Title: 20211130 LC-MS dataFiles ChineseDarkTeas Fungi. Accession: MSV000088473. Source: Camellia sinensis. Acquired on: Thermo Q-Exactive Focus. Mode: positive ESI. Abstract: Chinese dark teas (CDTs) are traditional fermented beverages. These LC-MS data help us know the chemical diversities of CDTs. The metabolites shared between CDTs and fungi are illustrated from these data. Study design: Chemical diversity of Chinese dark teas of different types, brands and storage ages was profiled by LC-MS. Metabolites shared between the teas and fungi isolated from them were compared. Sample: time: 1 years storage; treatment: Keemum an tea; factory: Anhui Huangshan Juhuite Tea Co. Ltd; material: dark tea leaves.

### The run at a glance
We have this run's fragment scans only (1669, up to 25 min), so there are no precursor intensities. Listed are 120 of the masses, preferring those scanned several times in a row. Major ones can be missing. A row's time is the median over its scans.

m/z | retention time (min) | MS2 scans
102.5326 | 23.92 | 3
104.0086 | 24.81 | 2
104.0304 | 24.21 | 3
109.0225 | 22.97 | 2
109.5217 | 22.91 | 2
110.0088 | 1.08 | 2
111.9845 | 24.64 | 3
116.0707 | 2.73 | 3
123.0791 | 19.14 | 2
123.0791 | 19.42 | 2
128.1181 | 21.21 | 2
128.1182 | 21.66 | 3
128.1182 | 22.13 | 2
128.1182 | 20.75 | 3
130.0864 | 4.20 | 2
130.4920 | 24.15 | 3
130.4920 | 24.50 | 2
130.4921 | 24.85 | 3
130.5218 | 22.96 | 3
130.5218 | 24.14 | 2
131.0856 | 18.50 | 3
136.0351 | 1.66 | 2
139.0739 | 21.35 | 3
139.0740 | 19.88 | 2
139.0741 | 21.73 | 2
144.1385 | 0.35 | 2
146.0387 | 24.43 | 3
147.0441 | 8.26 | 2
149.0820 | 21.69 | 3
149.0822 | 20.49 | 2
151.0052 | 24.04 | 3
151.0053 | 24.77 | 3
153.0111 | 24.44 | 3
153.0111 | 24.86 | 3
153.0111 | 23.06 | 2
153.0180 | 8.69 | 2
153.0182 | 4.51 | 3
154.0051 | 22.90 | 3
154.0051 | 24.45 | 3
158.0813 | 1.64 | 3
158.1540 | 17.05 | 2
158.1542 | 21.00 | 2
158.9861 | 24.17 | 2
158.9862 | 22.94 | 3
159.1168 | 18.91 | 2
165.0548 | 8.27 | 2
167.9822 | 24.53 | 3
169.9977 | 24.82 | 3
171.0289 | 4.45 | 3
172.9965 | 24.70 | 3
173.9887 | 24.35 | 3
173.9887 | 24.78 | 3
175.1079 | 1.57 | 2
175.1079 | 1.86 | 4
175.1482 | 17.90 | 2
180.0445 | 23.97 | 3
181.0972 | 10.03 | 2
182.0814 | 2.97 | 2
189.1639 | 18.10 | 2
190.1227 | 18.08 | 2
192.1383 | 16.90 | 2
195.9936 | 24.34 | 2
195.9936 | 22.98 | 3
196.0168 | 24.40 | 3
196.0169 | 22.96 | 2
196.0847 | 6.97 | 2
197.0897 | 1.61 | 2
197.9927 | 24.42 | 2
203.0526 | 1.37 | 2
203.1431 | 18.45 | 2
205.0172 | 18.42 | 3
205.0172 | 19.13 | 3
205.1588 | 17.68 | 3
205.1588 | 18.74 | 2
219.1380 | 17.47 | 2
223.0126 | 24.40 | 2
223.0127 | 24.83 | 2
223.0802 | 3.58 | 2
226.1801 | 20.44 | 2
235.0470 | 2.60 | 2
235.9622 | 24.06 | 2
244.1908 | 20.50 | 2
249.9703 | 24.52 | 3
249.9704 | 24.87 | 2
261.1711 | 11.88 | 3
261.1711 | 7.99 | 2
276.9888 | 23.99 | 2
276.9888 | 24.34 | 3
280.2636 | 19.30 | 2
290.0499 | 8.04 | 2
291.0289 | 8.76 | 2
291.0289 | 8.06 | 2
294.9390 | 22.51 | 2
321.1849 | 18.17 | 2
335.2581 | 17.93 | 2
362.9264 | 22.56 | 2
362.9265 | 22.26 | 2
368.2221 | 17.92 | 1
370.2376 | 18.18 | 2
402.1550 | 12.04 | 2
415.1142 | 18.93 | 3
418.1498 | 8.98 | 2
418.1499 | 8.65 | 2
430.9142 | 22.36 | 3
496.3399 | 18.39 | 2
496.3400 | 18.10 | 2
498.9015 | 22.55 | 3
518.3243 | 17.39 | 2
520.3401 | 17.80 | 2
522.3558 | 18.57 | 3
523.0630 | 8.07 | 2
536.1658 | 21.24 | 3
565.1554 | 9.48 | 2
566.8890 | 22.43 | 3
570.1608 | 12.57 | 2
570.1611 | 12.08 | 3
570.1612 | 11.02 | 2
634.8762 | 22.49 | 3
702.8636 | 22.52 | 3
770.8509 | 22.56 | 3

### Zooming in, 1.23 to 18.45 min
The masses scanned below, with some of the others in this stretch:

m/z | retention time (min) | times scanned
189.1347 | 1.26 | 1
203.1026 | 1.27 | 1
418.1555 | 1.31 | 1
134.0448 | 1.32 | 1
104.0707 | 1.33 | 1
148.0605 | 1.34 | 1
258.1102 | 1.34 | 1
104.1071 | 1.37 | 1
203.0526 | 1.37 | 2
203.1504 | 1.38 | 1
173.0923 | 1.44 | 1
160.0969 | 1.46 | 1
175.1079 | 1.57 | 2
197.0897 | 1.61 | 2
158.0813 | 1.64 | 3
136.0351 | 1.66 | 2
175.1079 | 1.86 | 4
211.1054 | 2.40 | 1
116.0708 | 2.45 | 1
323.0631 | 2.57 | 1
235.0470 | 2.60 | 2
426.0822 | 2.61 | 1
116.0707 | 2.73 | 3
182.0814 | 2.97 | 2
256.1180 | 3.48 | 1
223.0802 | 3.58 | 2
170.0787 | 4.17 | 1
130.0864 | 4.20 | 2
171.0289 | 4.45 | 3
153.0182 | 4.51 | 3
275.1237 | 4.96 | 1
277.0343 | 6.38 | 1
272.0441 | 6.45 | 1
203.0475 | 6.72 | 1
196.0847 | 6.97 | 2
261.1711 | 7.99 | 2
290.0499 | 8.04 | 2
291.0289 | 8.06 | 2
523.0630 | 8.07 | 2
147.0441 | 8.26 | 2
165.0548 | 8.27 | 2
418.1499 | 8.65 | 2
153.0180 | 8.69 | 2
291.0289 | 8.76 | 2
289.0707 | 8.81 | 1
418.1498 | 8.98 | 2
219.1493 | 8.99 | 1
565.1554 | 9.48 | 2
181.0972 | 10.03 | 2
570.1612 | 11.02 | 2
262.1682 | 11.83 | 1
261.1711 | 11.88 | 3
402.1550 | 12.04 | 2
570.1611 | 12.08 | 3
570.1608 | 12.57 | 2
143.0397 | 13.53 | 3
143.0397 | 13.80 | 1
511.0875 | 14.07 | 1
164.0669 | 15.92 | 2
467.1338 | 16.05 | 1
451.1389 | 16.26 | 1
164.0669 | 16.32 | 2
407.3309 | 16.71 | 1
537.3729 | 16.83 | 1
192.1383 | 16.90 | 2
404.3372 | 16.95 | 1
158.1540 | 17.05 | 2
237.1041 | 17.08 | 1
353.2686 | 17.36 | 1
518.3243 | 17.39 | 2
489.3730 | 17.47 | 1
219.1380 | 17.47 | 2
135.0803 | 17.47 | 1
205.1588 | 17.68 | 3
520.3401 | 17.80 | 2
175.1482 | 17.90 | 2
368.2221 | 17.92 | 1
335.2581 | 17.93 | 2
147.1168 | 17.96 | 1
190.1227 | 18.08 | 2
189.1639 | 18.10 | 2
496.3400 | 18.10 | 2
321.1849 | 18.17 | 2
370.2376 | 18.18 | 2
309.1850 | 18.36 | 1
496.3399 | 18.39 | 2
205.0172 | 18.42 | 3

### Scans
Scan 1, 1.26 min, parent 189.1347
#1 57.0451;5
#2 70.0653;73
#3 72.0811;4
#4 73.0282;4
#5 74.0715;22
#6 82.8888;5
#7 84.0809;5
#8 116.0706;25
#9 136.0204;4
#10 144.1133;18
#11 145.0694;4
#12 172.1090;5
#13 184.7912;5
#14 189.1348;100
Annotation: Likely formula C7H16N4O2 ([M+H]+, ion C7H17N4O2+). Estimated probability 0.98.
Ranked candidates for C7H16N4O2 [M+H]+:
N(5)-methyl-arginine, CN(CCCC(N)C(=O)O)C(=N)N (0.11)
something else (0.89)
Annotated peaks:
57.0451: C2H5N2+
70.0653: C4H8N+
72.0811: C4H10N+
73.0282: C3H5O2+
84.0809: C5H10N+
116.0706: C5H10NO2+ (C2H7N3 lost)
144.1133: C6H14N3O+ (CH3NO lost)
172.1090: C7H14N3O2+ (NH3 lost)
189.1348: C7H17N4O2+ precursor

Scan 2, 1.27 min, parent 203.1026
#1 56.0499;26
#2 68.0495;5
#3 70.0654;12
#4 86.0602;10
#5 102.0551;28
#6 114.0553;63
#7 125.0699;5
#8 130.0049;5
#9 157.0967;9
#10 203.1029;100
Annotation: Composition C8H15N2O4+; not identified further. Estimated probability 1.00.
Ranked candidates for C8H14N2O4 [M+H]+:
1-(3-amino-3-carboxypropyl)azetidine-2-carboxylic acid, NC(CCN1CCC1C(=O)O)C(=O)O (0.53)
something else (0.47)
Annotated peaks:
56.0499: C3H6N+
68.0495: C4H6N+
70.0654: C4H8N+
86.0602: C4H8NO+
102.0551: C4H8NO2+
114.0553: C5H8NO2+ (C3H7NO2 lost)
157.0967: C7H13N2O2+ (CH2O2 lost)
203.1029: C8H15N2O4+ precursor

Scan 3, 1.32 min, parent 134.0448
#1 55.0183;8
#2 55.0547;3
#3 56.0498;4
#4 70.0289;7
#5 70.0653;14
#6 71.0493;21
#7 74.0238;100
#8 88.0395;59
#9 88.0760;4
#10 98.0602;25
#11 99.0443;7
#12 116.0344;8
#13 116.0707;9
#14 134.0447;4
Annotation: Composition C4H8NO4+; not identified further. Estimated probability 1.00.
Annotated peaks:
55.0183: C3H3O+ (CH5NO3 lost)
70.0289: C3H4NO+ (CH2O2 + H2O lost)
74.0238: C2H4NO2+ (C2H4O2 lost)
88.0395: C3H6NO2+ (CH2O2 lost)
116.0344: C4H6NO3+ (H2O lost)
134.0447: C4H8NO4+ precursor

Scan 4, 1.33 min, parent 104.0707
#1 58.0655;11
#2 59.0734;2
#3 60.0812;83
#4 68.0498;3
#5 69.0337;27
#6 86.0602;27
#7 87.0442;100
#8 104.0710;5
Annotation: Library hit: gamma-Aminobutyric acid; C4H9NO2; [M+H]+; C(CN)CC(=O)O.
Annotated peaks:
60.0812: C3H10N+ (CO2 lost)
68.0498: C4H6N+ (2 H2O lost)
69.0337: C4H5O+ (H2O + NH3 lost)
86.0602: C4H8NO+ (H2O lost)
87.0442: C4H7O2+ (NH3 lost)
104.0710: C4H10NO2+ precursor

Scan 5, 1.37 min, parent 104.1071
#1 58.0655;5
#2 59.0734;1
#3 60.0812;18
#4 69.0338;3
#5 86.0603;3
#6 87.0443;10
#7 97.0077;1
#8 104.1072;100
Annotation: Composition C5H14NO+; not identified further. May be an in-source fragment. Estimated probability 0.99.
Annotated peaks:
58.0655: C3H8N+ (C2H6O lost)
60.0812: C3H10N+ (C2H4O lost)
104.1072: C5H14NO+ precursor

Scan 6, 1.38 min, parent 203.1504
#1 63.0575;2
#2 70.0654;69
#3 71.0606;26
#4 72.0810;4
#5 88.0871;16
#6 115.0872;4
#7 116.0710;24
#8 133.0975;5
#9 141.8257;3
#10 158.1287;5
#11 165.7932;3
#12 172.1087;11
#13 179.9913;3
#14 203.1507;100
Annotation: C8H18N4O2, seen as [M+H]+. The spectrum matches Symmetric dimethylarginine, N(C)=C(NC)NCCCC(N)C(=O)O (MSI level 2). No standard was run, so an isomer is possible.
Annotated peaks:
70.0654: C4H8N+
71.0606: C3H7N2+
72.0810: C4H10N+
88.0871: C3H10N3+
115.0872: C5H11N2O+ (C3H8N2O lost)
116.0710: C5H10NO2+ (C3H9N3 lost)
133.0975: C5H13N2O2+ (C3H6N2 lost)
158.1287: C7H16N3O+ (CH3NO lost)
172.1087: C7H14N3O2+ (CH5N lost)
203.1507: C8H19N4O2+ precursor

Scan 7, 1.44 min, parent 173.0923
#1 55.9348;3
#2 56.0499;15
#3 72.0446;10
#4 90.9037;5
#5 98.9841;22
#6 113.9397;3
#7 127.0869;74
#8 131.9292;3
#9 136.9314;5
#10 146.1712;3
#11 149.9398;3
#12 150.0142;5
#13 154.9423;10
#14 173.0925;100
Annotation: Composition C7H13N2O3+; not identified further. Estimated probability 0.97.
Annotated peaks:
56.0499: C3H6N+
72.0446: C3H6NO+
127.0869: C6H11N2O+ (CH2O2 lost)
173.0925: C7H13N2O3+ precursor

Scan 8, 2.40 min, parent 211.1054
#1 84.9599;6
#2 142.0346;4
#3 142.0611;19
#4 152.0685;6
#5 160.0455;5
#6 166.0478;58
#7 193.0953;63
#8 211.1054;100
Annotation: Likely formula C8H16N2O3 ([M+Na]+, ion C8H16N2NaO3+). Estimated probability 0.95. Likely class: Carboxylic acids and derivatives.
Annotated peaks:
152.0685: C6H11NNaO2+ (C2H5NO lost)
166.0478: C6H9NNaO3+ (C2H7N lost)
193.0953: C8H14N2NaO2+ (H2O lost)
211.1054: C8H16N2NaO3+ precursor

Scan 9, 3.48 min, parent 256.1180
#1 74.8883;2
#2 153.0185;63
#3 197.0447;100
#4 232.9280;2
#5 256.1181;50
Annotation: Tentative composition C12H18NO5+. Estimated probability 0.89.
Annotated peaks:
153.0185: C7H5O4+
197.0447: C9H9O5+ (C3H9N lost)
256.1181: C12H18NO5+ precursor

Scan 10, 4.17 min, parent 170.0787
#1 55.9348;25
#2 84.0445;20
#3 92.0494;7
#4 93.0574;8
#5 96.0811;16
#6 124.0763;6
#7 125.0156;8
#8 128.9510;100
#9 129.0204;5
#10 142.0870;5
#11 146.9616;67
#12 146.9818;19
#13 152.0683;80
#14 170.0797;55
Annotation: Precursor loses H2O to 152.0683. No confident formula. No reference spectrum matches.

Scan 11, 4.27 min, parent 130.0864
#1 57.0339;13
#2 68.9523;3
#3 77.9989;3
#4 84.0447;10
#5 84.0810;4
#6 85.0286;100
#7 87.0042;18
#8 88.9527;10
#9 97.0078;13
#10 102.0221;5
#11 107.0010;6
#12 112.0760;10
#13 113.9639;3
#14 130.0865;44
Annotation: Likely formula C6H11NO2 ([M+H]+, ion C6H12NO2+). Estimated probability 0.70.
Ranked candidates for C6H11NO2 [M+H]+:
N-ethyl-4-hydroxybut-2-enamide, CCNC(=O)C=CCO (0.15)
something else (0.85)
Annotated peaks:
57.0339: C3H5O+ (C3H7NO lost)
84.0447: C4H6NO+ (C2H6O lost)
84.0810: C5H10N+ (CH2O2 lost)
85.0286: C4H5O2+ (C2H7N lost)
112.0760: C6H10NO+ (H2O lost)
130.0865: C6H12NO2+ precursor

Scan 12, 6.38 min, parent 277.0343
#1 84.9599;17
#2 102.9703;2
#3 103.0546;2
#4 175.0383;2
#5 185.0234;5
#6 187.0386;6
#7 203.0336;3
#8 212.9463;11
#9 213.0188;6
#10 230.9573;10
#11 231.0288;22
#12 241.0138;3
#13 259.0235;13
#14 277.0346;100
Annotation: Likely formula C13H8O7 ([M+H]+, ion C13H9O7+). Estimated probability 0.79.
Ranked candidates for C13H8O7 [M+H]+:
urolithin M5, O=c1oc2c(O)c(O)ccc2c2c(O)c(O)c(O)cc12 (0.13)
1,2,3,4,7-pentahydroxybenzo[c]chromen-6-one, O=c1oc2c(O)c(O)c(O)c(O)c2c2cccc(O)c12 (0.04)
1,2,3,4,5-pentahydroxyxanthen-9-one, O=c1c2cccc(O)c2oc2c(O)c(O)c(O)c(O)c12 (0.03)
something else (0.80)
Annotated peaks:
175.0383: C10H7O3+
187.0386: C11H7O3+ (C2H2O4 lost)
203.0336: C11H7O4+ (C2H2O3 lost)
231.0288: C12H7O5+ (CH2O2 lost)
259.0235: C13H7O6+ (H2O lost)
277.0346: C13H9O7+ precursor

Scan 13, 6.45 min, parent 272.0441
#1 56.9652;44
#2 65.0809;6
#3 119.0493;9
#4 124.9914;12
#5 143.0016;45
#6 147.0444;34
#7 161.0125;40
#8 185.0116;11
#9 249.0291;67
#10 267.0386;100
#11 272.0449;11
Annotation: Reads as calcium adduct ion (CaC9H14NO6+). Estimated probability 0.83.

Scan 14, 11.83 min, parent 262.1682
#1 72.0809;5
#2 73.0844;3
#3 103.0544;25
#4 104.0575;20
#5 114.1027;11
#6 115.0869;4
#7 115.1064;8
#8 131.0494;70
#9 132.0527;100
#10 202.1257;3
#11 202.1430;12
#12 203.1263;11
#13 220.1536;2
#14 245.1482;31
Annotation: By mass alone: 114.1027 C5H12N3+. No confident formula. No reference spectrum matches.

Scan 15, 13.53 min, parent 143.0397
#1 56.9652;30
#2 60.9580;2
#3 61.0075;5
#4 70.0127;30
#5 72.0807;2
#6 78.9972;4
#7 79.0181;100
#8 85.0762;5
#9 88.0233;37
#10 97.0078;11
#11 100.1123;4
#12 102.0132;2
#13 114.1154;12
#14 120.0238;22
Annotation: No confident formula. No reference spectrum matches.

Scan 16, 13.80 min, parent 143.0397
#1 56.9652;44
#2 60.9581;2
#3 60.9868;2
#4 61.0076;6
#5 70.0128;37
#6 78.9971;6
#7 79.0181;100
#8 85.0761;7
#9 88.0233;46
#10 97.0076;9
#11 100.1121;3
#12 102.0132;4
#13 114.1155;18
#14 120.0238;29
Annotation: No confident formula. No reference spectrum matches.

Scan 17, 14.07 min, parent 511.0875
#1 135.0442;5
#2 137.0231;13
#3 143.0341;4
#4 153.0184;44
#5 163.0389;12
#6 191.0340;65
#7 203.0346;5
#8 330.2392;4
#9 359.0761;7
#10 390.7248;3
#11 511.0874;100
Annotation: The ion is best explained as C25H19O12+.
Annotated peaks:
135.0442: C8H7O2+
137.0231: C7H5O3+
143.0341: C6H7O4+
153.0184: C7H5O4+
163.0389: C9H7O3+
191.0340: C10H7O4+
203.0346: C11H7O4+
359.0761: C18H15O8+
511.0874: C25H19O12+ precursor

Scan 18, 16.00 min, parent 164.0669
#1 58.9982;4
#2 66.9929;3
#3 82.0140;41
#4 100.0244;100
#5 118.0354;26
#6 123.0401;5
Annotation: Reads as magnesium adduct ion (MgC6H10N3O+). Estimated probability 0.56.

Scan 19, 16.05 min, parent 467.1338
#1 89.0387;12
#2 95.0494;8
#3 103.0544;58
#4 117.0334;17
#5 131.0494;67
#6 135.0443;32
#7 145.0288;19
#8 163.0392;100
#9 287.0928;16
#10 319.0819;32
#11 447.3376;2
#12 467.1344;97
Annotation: Tentatively O=C(C=Cc1ccccc1)OC1CC(O)(C(=O)O)CC(OC(=O)C=Cc2ccc(O)c(O)c2)C1O or a related isomer (C25H24O10, [M+H-H2O]+). Estimated probability 0.52.
Ranked candidates:
O=C(C=Cc1ccccc1)OC1CC(O)(C(=O)O)CC(OC(=O)C=Cc2ccc(O)c(O)c2)C1O as [M+H-H2O]+ (0.36)
O=C(C=Cc1ccccc1)OC1CC(O)(C(=O)O)CC(O)C1OC(=O)C=Cc1ccc(O)c(O)c1 as [M+H-H2O]+ (in silico) (0.06)
O=C(C=Cc1ccc(O)c(O)c1)OC1C=C(C(=O)O)CC(OC(=O)C=Cc2ccccc2)C1O as [M+H]+ (in silico) (0.04)
O=C(C=Cc1ccccc1)OC1CC(C(=O)O)=CC(O)C1OC(=O)C=Cc1ccc(O)c(O)c1 as [M+H]+ (in silico) (0.03)
something else (0.51)
Annotated peaks:
89.0387: C7H5+
95.0494: C6H7O+
103.0544: C8H7+
117.0334: C8H5O+
131.0494: C9H7O+
135.0443: C8H7O2+
145.0288: C9H5O2+
163.0392: C9H7O3+
287.0928: C16H15O5+
319.0819: C16H15O7+
467.1344: C25H23O9+ precursor

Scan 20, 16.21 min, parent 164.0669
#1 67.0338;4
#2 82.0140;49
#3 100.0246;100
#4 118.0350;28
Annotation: Reads as magnesium adduct ion (MgC6H10N3O+). A better scan would help confirm this. Estimated probability 0.81.

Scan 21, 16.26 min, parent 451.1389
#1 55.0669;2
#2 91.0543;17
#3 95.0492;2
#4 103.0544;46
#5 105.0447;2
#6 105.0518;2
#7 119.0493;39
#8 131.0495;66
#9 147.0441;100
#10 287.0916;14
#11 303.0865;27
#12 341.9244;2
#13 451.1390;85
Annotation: Composition C25H23O8+; not identified further. Estimated probability 1.00.
Annotated peaks:
91.0543: C7H7+
103.0544: C8H7+
119.0493: C8H7O+
131.0495: C9H7O+
147.0441: C9H7O2+
287.0916: C16H15O5+
303.0865: C16H15O6+
451.1390: C25H23O8+ precursor

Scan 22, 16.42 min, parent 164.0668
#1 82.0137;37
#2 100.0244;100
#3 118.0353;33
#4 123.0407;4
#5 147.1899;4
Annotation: Reads as magnesium adduct ion (MgC6H10N3O+). Estimated probability 0.56.

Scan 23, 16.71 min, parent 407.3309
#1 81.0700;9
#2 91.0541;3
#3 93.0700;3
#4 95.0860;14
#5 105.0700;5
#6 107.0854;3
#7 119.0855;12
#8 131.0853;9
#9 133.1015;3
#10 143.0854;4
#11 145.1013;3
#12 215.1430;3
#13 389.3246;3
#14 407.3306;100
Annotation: Composition C29H43O+; not identified further. Estimated probability 0.98.
Annotated peaks:
81.0700: C6H9+
91.0541: C7H7+
93.0700: C7H9+
95.0860: C7H11+
105.0700: C8H9+
107.0854: C8H11+
119.0855: C9H11+
131.0853: C10H11+
133.1015: C10H13+
143.0854: C11H11+
145.1013: C11H13+
215.1430: C15H19O+
407.3306: C29H43O+ precursor

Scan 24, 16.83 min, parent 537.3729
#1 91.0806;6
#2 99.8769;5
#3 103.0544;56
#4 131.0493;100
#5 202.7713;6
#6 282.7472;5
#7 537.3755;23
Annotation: Formula candidates: C38H49O2+, score 0.75. Under C38H49O2+: assigned product ions: 131.0493 C9H7O+, 103.0544 C8H7+. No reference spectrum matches.

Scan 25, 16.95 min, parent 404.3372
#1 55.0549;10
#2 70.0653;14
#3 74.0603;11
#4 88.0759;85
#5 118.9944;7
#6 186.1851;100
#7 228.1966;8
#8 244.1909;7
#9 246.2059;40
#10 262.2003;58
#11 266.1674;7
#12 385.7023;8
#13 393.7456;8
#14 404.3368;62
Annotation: By mass alone: 88.0759 C4H10NO+, 74.0603 C3H8NO+, 70.0653 C4H8N+. No confident formula. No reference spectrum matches.

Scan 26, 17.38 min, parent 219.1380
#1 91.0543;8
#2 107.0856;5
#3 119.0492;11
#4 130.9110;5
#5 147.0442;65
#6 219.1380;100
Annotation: Likely formula C14H18O2 ([M+H]+, ion C14H19O2+). Estimated probability 0.84.
Annotated peaks:
91.0543: C7H7+
107.0856: C8H11+
119.0492: C8H7O+
147.0442: C9H7O2+ (C5H12 lost)
219.1380: C14H19O2+ precursor

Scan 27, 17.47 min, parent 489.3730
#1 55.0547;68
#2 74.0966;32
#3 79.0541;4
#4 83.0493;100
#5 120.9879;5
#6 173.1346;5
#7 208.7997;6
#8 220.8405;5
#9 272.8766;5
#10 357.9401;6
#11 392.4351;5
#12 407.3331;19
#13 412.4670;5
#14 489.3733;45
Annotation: By mass alone: 83.0493 C5H7O+, 74.0966 C4H12N+, 55.0547 C4H7+. No confident formula. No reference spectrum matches.

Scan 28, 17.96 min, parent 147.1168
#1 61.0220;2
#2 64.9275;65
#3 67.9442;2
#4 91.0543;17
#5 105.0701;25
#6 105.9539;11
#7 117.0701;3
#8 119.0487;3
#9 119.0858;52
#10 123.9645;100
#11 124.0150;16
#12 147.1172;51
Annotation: Tentative composition C11H15+. Much of the strong signal is not assigned to this ion.

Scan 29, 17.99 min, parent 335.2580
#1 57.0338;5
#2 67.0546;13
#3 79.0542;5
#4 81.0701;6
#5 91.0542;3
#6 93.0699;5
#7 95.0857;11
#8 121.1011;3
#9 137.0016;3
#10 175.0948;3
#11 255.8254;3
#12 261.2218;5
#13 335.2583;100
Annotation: Tentatively the lipid MG 18:3 (C21H36O4, [M+H-H2O]+). Estimated probability 0.60.
Annotated peaks:
57.0338: C3H5O+
67.0546: C5H7+
79.0542: C6H7+
81.0701: C6H9+
91.0542: C7H7+
93.0699: C7H9+
95.0857: C7H11+
121.1011: C9H13+
261.2218: C18H29O+ (C3H6O2 lost)
335.2583: C21H35O3+ precursor

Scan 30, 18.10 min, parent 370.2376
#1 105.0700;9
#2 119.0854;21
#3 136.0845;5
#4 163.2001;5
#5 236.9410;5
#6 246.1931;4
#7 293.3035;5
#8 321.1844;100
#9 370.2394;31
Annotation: Composition C23H32NO3+; not identified further.

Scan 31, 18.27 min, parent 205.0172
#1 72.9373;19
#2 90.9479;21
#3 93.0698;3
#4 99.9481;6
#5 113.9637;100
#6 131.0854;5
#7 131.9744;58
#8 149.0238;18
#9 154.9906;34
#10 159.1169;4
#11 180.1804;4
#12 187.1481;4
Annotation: Likely inorganic or metal-containing ion. Estimated probability 0.80.

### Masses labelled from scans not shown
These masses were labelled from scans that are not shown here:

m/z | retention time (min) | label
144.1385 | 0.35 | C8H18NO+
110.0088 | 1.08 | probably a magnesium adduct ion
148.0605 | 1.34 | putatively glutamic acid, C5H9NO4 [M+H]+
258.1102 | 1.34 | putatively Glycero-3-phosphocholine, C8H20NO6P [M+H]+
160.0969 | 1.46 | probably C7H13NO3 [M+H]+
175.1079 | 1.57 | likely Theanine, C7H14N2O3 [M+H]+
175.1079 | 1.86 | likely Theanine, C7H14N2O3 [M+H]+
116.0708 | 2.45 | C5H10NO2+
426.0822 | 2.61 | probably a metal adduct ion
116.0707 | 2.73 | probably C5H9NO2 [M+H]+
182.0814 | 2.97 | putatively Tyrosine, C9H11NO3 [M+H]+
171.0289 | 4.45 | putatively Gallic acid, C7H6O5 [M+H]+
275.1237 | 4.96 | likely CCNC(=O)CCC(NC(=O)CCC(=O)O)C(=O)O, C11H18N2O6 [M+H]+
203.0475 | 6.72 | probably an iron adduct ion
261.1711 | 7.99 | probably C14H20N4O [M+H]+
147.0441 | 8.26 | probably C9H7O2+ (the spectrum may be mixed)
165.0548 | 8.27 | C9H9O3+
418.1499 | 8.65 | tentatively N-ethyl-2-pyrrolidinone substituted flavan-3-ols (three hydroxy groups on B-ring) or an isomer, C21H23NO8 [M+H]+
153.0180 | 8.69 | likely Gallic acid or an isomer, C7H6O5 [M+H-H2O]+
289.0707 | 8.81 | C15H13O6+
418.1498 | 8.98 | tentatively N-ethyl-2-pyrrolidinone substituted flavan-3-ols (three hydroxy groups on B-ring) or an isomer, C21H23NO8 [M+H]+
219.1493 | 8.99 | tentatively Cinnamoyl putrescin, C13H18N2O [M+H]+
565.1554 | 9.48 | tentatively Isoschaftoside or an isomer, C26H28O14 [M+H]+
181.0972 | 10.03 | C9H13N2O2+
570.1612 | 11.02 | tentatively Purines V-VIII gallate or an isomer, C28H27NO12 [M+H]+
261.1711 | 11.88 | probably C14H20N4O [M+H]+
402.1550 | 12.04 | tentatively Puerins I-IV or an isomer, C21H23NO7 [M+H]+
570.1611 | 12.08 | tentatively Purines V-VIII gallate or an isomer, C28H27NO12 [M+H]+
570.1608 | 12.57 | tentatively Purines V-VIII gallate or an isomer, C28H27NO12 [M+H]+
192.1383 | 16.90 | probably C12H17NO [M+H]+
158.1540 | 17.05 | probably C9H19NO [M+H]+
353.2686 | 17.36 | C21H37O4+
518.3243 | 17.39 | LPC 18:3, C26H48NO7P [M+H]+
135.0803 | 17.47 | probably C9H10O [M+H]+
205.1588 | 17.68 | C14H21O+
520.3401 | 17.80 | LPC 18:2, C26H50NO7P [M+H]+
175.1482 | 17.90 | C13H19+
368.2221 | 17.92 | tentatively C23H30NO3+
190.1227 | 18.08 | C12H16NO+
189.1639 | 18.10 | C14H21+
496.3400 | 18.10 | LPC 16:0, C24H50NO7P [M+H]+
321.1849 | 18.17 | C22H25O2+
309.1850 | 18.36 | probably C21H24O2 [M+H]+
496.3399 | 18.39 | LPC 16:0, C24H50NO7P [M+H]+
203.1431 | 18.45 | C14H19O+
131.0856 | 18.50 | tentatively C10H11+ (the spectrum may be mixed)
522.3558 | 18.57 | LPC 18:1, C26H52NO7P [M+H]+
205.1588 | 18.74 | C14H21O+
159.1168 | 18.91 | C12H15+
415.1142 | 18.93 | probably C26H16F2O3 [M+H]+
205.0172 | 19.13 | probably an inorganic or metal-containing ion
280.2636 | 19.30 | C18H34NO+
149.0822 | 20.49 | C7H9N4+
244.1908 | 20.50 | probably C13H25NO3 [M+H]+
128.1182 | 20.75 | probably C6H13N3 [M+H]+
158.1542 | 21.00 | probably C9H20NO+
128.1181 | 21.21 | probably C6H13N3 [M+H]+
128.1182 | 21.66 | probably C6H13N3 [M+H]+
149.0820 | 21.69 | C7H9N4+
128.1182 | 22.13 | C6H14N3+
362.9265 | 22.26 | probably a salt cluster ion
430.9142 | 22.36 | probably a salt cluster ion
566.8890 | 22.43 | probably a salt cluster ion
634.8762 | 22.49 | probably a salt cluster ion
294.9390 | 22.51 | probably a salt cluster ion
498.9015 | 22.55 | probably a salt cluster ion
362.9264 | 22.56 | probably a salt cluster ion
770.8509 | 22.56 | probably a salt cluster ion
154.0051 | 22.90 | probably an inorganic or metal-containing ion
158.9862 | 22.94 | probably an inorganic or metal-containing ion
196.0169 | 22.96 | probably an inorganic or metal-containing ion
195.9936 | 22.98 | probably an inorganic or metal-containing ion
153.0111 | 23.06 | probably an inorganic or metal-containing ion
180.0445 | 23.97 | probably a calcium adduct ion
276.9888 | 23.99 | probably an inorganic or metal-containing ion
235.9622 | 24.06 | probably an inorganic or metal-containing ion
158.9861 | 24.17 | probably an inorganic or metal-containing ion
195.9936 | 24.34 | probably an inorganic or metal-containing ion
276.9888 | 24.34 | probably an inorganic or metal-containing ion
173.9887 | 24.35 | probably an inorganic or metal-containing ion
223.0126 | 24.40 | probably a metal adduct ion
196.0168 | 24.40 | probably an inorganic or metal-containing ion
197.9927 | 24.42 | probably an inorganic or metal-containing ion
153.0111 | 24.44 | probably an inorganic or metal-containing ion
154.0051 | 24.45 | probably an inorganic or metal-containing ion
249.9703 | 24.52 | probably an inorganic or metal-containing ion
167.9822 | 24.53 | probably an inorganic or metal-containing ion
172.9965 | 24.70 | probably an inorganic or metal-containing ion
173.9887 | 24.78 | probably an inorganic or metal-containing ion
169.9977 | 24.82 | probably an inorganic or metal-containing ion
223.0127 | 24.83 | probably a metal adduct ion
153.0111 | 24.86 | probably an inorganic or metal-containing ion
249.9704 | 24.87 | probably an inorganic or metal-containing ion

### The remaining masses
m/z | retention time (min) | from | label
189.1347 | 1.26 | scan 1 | probably C7H16N4O2 [M+H]+
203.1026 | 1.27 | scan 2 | C8H15N2O4+
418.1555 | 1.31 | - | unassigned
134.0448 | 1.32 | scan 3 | C4H8NO4+
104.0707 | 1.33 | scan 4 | putatively gamma-Aminobutyric acid, C4H9NO2 [M+H]+
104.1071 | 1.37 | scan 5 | C5H14NO+
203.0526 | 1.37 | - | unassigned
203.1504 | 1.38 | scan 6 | putatively Symmetric dimethylarginine, C8H18N4O2 [M+H]+
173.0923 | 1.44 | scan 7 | C7H13N2O3+
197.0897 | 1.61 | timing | probably [M+Na]+ of the molecule that gives 175.1079 (likely Theanine)
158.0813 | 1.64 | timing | probably [M+H-NH3]+ of the molecule that gives 175.1079 (likely Theanine)
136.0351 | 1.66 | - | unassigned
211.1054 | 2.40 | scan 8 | probably C8H16N2O3 [M+Na]+
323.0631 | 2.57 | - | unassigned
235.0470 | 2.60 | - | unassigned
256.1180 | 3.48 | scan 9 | tentatively C12H18NO5+
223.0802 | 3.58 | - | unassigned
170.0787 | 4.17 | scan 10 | unassigned
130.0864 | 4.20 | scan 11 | probably C6H11NO2 [M+H]+
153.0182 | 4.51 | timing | probably [M+H-H2O]+ of the molecule that gives 171.0289 (putatively Gallic acid)
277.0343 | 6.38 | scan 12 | probably C13H8O7 [M+H]+
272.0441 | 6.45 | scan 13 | probably a calcium adduct ion
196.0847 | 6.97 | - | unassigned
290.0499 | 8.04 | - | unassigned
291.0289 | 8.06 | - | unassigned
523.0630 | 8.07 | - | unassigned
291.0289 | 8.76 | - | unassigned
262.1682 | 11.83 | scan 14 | unassigned
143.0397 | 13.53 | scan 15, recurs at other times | unassigned (perhaps background, or a peak's tail)
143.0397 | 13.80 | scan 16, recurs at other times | unassigned (perhaps background, or a peak's tail)
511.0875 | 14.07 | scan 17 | C25H19O12+
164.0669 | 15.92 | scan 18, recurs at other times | probably a magnesium adduct ion (perhaps background, or a peak's tail)
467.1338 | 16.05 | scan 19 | tentatively O=C(C=Cc1ccccc1)OC1CC(O)(C(=O)O)CC(OC(=O)C=Cc2ccc(O)c(O)c2)C1O or an isomer, C25H24O10 [M+H-H2O]+
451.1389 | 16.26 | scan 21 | C25H23O8+
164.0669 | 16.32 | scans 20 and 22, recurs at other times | probably a magnesium adduct ion (perhaps background, or a peak's tail)
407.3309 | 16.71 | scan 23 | C29H43O+
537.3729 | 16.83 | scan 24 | unassigned
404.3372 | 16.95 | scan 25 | unassigned
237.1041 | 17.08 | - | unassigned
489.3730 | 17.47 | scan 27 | unassigned
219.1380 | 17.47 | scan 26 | probably C14H18O2 [M+H]+
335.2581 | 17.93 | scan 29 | tentatively MG 18:3, C21H36O4 [M+H-H2O]+
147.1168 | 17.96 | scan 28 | tentatively C11H15+ (the spectrum may be mixed)
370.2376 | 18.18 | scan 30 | probably C23H32NO3+
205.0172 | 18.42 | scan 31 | probably an inorganic or metal-containing ion
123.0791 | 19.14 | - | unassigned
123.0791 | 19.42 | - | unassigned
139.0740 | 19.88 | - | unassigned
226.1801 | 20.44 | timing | probably [M+H-H2O]+ of the molecule that gives 244.1908 (C13H25NO3)
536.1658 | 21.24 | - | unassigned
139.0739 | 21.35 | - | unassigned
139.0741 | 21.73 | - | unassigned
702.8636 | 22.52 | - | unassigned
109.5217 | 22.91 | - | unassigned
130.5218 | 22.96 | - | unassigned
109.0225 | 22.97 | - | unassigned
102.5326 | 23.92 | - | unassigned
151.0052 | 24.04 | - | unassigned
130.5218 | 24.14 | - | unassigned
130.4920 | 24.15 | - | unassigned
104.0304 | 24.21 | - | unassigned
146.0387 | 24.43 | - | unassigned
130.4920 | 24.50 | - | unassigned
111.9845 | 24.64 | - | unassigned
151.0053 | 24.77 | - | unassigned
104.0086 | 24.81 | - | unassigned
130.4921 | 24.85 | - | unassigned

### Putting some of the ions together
- At 1.57 min, 3 masses probably come from one molecule, likely Theanine (C7H14N2O3): 175.1079 [M+H]+, 197.0897 [M+Na]+ and 158.0813 [M+H-NH3]+.
- At 4.45 min, 2 masses probably come from one molecule, putatively Gallic acid (C7H6O5): 171.0289 [M+H]+ and 153.0182 [M+H-H2O]+.
- At 20.50 min, 2 masses probably come from one molecule, C13H25NO3: 244.1908 [M+H]+ and 226.1801 [M+H-H2O]+.